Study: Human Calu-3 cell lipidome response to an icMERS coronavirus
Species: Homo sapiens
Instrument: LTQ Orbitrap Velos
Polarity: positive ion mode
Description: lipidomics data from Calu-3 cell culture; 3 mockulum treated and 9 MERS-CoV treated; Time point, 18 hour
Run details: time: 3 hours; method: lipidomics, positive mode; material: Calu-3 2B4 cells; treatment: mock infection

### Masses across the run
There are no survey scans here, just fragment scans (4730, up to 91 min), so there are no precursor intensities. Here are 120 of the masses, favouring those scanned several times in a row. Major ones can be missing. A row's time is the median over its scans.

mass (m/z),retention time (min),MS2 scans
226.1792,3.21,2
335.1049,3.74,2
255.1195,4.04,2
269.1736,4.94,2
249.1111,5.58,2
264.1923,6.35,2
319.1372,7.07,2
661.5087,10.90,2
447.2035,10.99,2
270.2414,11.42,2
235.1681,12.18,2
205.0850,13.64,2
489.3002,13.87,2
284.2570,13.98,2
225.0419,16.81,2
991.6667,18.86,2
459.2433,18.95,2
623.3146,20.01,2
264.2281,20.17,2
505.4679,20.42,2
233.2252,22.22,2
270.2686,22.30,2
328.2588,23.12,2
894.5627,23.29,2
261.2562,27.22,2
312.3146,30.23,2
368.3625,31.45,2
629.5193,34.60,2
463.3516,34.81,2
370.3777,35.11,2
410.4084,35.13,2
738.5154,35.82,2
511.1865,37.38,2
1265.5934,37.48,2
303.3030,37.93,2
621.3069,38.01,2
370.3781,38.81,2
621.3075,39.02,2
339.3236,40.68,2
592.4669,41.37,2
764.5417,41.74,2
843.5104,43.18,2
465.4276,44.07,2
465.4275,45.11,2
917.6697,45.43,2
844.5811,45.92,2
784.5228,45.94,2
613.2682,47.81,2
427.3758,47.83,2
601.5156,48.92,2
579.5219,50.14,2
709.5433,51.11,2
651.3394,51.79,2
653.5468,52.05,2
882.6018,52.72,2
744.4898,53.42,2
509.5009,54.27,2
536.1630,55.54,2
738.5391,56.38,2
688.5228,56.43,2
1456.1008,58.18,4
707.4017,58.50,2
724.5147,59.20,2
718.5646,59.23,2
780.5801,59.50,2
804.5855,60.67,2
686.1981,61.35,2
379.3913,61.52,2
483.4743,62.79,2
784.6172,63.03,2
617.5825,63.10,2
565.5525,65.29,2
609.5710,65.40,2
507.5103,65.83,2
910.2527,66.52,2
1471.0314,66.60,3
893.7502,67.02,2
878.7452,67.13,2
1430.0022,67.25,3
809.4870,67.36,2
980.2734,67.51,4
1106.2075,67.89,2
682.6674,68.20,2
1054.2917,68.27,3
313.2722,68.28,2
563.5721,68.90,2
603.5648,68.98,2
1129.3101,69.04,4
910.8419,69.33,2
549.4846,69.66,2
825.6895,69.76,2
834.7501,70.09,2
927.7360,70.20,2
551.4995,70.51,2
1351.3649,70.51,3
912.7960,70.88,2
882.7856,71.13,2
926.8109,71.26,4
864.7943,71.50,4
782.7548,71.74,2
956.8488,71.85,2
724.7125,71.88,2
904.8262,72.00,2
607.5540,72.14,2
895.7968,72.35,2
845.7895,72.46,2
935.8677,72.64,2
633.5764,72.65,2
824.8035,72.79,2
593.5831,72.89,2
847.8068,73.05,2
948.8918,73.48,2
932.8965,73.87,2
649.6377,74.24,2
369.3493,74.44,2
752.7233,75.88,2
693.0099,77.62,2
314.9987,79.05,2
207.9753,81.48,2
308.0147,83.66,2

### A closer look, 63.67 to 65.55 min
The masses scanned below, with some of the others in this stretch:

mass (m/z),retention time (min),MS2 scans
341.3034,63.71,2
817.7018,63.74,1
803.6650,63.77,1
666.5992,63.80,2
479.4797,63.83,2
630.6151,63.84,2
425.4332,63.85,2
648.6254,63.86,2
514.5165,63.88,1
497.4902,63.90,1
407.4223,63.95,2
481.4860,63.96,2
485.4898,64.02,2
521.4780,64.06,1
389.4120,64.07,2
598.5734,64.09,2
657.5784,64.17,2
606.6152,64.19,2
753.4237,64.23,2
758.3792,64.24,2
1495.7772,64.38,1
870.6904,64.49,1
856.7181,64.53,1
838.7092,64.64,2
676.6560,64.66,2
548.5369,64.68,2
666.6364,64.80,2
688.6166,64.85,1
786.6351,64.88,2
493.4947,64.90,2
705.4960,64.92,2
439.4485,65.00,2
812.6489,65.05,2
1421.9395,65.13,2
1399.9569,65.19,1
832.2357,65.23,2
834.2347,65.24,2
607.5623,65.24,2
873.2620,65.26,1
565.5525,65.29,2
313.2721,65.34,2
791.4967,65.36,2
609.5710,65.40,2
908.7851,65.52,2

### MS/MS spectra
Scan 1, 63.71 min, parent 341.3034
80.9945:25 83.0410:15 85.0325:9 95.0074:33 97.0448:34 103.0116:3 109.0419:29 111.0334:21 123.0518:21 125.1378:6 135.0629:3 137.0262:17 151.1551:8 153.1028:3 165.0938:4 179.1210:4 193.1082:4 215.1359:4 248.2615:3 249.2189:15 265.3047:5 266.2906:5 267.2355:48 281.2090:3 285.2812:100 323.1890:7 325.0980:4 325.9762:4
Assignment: Ion formula C21H41O3+; adduct and structure open. A better scan would help confirm this. Much of the strong signal is not assigned to this ion.

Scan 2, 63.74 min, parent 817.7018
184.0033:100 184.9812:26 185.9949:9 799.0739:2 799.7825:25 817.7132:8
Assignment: Ion formula probably C47H96N2O6P+. What was isolated is the M+2 isotope of that ion.

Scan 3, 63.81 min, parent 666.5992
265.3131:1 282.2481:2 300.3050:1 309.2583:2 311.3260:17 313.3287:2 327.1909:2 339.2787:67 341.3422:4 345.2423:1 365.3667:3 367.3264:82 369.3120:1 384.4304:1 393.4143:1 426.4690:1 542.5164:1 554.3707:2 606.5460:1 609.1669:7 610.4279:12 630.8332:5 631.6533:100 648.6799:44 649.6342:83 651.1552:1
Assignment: Ion formula probably C41H80NO5+. Much of the strong signal is not assigned to this ion.

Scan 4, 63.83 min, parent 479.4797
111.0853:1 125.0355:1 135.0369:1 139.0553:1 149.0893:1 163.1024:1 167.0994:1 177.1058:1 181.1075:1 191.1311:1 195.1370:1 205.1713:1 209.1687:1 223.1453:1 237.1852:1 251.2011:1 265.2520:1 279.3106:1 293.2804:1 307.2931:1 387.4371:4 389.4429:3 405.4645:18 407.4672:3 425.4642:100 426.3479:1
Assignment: Ion formula probably C32H63O2+. A better scan would help confirm this. Much of the strong signal is not assigned to this ion.

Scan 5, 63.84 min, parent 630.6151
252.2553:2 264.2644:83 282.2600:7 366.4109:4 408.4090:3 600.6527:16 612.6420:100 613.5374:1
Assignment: Ion formula probably C42H80NO2+. This ion alone may not settle the call. Much of the strong signal is not assigned to this ion.

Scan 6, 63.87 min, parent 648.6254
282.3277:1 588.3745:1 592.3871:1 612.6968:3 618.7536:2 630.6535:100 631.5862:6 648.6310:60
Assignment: Ion formula C42H82NO3+; adduct and structure open. A better scan would help confirm this. Much of the strong signal is not assigned to this ion.

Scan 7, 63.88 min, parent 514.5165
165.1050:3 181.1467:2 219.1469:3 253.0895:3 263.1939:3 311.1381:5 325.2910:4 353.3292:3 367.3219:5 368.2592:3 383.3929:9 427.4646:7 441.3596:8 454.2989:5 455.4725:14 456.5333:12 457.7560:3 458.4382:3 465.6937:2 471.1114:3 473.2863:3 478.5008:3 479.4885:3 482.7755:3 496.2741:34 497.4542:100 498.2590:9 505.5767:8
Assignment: Ion formula probably C32H68NO3+. A better scan would help confirm this. Much of the strong signal is not assigned to this ion.

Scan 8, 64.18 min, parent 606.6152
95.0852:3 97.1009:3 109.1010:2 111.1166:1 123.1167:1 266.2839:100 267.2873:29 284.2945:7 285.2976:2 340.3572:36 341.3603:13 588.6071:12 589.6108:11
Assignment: Likely formula C40H79NO2 ([M+H]+, ion C40H80NO2+). Estimated probability 0.89.
Fragment ions: m/z 588.6071 C40H78NO+; m/z 340.3572 C22H46NO+; m/z 284.2945 C18H38NO+; m/z 266.2839 C18H36N+

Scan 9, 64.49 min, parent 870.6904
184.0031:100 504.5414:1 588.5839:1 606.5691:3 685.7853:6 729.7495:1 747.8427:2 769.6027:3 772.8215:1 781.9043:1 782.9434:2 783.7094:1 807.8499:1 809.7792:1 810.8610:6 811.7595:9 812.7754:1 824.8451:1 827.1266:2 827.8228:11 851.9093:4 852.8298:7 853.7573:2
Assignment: Tentatively the lipid PC 42:2 (C50H97NO8P, [M]+). Estimated probability 0.51.

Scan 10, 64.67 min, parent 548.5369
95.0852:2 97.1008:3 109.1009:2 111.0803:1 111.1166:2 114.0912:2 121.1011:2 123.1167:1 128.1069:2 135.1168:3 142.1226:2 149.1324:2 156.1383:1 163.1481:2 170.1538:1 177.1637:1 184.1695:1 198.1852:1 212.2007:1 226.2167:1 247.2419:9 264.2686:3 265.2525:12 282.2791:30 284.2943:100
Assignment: Ion formula C36H70NO2+; adduct and structure open. Estimated probability 1.00.
Fragment ions: m/z 284.2943 C18H38NO+; m/z 282.2791 C18H36NO+; m/z 265.2525 C18H33O+; m/z 247.2419 C18H31+

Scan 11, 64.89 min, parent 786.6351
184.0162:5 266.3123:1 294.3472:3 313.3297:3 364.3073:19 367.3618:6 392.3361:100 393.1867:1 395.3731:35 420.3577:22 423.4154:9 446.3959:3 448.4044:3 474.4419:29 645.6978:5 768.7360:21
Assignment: Ion formula C45H89NO7P+; adduct and structure open. A better scan would help confirm this.

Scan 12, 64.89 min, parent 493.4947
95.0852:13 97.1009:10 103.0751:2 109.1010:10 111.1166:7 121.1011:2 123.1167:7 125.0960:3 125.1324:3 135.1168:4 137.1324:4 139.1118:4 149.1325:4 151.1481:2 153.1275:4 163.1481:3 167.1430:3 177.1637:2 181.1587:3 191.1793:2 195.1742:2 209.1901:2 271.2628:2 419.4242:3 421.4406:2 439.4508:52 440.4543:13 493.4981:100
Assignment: Ion formula probably C33H65O2+. A better scan would help confirm this. Estimated probability 0.71.
Fragment ions: m/z 493.4981 C33H65O2+ precursor; m/z 439.4508 C29H59O2+; m/z 421.4406 C29H57O+; m/z 419.4242 C29H55O+; m/z 181.1587 C12H21O+; m/z 177.1637 C13H21+; m/z 167.1430 C11H19O+; m/z 163.1481 C12H19+; m/z 153.1275 C10H17O+; m/z 149.1325 C11H17+; m/z 139.1118 C9H15O+; m/z 137.1324 C10H17+; m/z 135.1168 C10H15+; m/z 125.1324 C9H17+; m/z 125.0960 C8H13O+; m/z 123.1167 C9H15+; m/z 121.1011 C9H13+; m/z 111.1166 C8H15+; m/z 109.1010 C8H13+; m/z 103.0751 C5H11O2+; m/z 97.1009 C7H13+; m/z 95.0852 C7H11+

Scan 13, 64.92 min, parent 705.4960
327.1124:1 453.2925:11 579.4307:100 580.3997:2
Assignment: Ion formula probably C45H70O4P+. A better scan would help confirm this. Estimated probability 0.71.
Candidates for C45H69O4P [M+H]+, with the chance of each: tris(4-nonylphenyl) phosphate, CCCCCCCCCc1ccc(OP(=O)(Oc2ccc(CCCCCCCCC)cc2)Oc2ccc(CCCCCCCCC)cc2)cc1 5%; tris(2-nonylphenyl) phosphate, CCCCCCCCCc1ccccc1OP(=O)(Oc1ccccc1CCCCCCCCC)Oc1ccccc1CCCCCCCCC 5%; other 90%

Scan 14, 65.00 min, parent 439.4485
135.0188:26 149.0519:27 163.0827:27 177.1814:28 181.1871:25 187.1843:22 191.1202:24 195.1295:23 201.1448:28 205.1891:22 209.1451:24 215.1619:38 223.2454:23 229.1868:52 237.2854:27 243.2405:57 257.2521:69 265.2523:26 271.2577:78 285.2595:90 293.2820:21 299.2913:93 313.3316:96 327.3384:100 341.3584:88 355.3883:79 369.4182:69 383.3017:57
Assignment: Ion formula probably C29H59O2+. A better scan would help confirm this. Much of the strong signal is not assigned to this ion.

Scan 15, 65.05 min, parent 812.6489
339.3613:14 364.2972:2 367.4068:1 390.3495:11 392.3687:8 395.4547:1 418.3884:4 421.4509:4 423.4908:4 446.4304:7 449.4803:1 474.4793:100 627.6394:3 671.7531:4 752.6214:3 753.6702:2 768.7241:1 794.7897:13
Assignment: Likely formula C47H90NO7P ([M+H]+, ion C47H91NO7P+). Estimated probability 0.92. Class: Glycerophospholipids. A better scan would help confirm this.
Fragment ions: m/z 423.4908 C30H63+; m/z 339.3613 C23H47O+

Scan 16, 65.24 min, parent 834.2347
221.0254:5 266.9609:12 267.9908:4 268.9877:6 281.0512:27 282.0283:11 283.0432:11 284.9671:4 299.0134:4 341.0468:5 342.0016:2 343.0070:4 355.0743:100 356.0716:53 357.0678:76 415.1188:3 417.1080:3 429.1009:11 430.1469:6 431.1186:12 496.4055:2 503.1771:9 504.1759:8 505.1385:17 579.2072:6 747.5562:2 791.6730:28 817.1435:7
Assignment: Reads as siloxane background ion. A better scan would help confirm this. Estimated probability 0.93.

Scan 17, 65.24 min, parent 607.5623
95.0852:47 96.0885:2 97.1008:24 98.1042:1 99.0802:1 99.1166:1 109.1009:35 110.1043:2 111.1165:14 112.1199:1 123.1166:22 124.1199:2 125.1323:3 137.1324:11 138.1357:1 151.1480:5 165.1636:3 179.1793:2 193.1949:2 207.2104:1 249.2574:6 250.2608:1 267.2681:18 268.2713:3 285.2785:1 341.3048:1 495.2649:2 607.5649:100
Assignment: Ion formula C39H75O4+; adduct and structure open. Estimated probability 1.00. Class: Glycerolipids.
Fragment ions: m/z 607.5649 C39H75O4+ precursor; m/z 267.2681 C18H35O+; m/z 249.2574 C18H33+; m/z 193.1949 C14H25+; m/z 165.1636 C12H21+; m/z 151.1480 C11H19+; m/z 137.1324 C10H17+; m/z 125.1323 C9H17+; m/z 123.1166 C9H15+; m/z 111.1165 C8H15+; m/z 109.1009 C8H13+; m/z 97.1008 C7H13+; m/z 95.0852 C7H11+

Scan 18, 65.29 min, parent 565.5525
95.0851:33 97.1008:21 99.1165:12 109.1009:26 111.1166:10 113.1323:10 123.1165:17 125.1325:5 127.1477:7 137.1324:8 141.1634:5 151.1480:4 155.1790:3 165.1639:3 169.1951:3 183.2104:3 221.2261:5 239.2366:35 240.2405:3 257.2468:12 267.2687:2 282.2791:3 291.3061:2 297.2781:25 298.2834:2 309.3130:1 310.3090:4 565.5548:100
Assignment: Ion formula probably C37H73O3+. This ion alone may not settle the call. Estimated probability 0.63.
Fragment ions: m/z 565.5548 C37H73O3+ precursor; m/z 297.2781 C19H37O2+; m/z 267.2687 C18H35O+; m/z 257.2468 C16H33O2+; m/z 239.2366 C16H31O+; m/z 221.2261 C16H29+; m/z 183.2104 C13H27+; m/z 169.1951 C12H25+; m/z 165.1639 C12H21+; m/z 155.1790 C11H23+; m/z 151.1480 C11H19+; m/z 141.1634 C10H21+; m/z 137.1324 C10H17+; m/z 127.1477 C9H19+; m/z 125.1325 C9H17+; m/z 123.1165 C9H15+; m/z 113.1323 C8H17+; m/z 111.1166 C8H15+; m/z 109.1009 C8H13+; m/z 99.1165 C7H15+; m/z 97.1008 C7H13+; m/z 95.0851 C7H11+

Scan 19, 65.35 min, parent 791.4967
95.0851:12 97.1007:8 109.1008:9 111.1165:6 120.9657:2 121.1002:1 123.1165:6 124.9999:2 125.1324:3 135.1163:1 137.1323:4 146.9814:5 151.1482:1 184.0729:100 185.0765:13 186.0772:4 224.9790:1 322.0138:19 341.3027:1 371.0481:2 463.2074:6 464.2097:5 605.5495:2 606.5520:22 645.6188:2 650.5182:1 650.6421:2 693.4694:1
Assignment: Fragments with one fitting formula: 123.1165 C9H15+, 111.1165 C8H15+, 109.1008 C8H13+, 97.1007 C7H13+, 95.0851 C7H11+. No formula scored well. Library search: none.

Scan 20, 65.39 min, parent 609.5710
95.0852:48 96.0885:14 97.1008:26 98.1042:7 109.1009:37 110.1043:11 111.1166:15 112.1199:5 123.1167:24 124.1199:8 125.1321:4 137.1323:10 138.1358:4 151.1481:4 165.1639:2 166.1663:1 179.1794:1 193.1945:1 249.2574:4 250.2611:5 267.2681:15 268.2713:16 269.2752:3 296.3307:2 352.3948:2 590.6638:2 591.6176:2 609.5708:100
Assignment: Fragments with one fitting formula: 151.1481 C11H19+, 137.1323 C10H17+, 125.1321 C9H17+, 123.1167 C9H15+, 111.1166 C8H15+, 109.1009 C8H13+, 97.1008 C7H13+, 95.0852 C7H11+. No formula scored well. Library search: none.

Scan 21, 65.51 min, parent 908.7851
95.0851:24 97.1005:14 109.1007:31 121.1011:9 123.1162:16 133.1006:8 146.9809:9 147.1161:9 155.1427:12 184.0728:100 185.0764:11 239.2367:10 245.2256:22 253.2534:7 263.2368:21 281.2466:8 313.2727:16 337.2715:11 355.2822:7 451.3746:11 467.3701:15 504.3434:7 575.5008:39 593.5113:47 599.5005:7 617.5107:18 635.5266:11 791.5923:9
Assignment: Fragments with one fitting formula: 155.1427 C10H19O+, 147.1161 C11H15+, 133.1006 C10H13+, 123.1162 C9H15+, 121.1011 C9H13+, 109.1007 C8H13+, 97.1005 C7H13+, 95.0851 C7H11+. No formula scored well. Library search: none.

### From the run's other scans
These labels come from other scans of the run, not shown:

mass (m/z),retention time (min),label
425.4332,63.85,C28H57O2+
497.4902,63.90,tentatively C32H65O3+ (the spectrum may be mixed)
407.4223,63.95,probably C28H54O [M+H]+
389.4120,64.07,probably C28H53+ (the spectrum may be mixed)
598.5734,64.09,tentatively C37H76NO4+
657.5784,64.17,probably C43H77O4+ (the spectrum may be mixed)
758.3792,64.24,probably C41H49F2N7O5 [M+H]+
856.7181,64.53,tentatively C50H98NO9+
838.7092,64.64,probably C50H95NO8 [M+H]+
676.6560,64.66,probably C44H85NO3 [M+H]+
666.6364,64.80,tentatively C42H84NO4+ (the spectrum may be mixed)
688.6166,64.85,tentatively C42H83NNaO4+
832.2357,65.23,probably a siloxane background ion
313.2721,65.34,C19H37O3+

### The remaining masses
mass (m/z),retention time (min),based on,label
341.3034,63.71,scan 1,probably C21H41O3+ (the spectrum may be mixed)
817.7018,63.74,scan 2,perhaps an isotope peak of C47H96N2O6P+
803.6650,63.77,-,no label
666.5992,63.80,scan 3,tentatively C41H80NO5+ (the spectrum may be mixed)
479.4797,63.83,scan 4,tentatively C32H63O2+ (the spectrum may be mixed)
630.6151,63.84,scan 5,tentatively C42H80NO2+ (the spectrum may be mixed)
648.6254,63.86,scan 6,probably C42H82NO3+ (the spectrum may be mixed)
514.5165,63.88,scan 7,tentatively C32H68NO3+ (the spectrum may be mixed)
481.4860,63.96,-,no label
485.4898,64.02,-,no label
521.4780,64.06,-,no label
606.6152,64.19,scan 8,probably C40H79NO2 [M+H]+
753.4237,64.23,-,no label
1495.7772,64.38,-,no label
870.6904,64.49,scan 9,"tentatively PC 42:2, C50H97NO8P [M]+"
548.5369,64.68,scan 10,C36H70NO2+
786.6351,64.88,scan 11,probably C45H89NO7P+
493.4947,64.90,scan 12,tentatively C33H65O2+
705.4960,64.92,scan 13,tentatively C45H70O4P+
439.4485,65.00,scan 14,tentatively C29H59O2+ (the spectrum may be mixed)
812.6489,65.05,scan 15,probably C47H90NO7P [M+H]+
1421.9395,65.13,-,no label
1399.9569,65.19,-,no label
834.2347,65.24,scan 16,probably a siloxane background ion
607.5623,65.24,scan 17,C39H75O4+
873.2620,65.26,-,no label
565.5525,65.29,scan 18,tentatively C37H73O3+
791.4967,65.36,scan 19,no label
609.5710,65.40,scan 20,no label
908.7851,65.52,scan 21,no label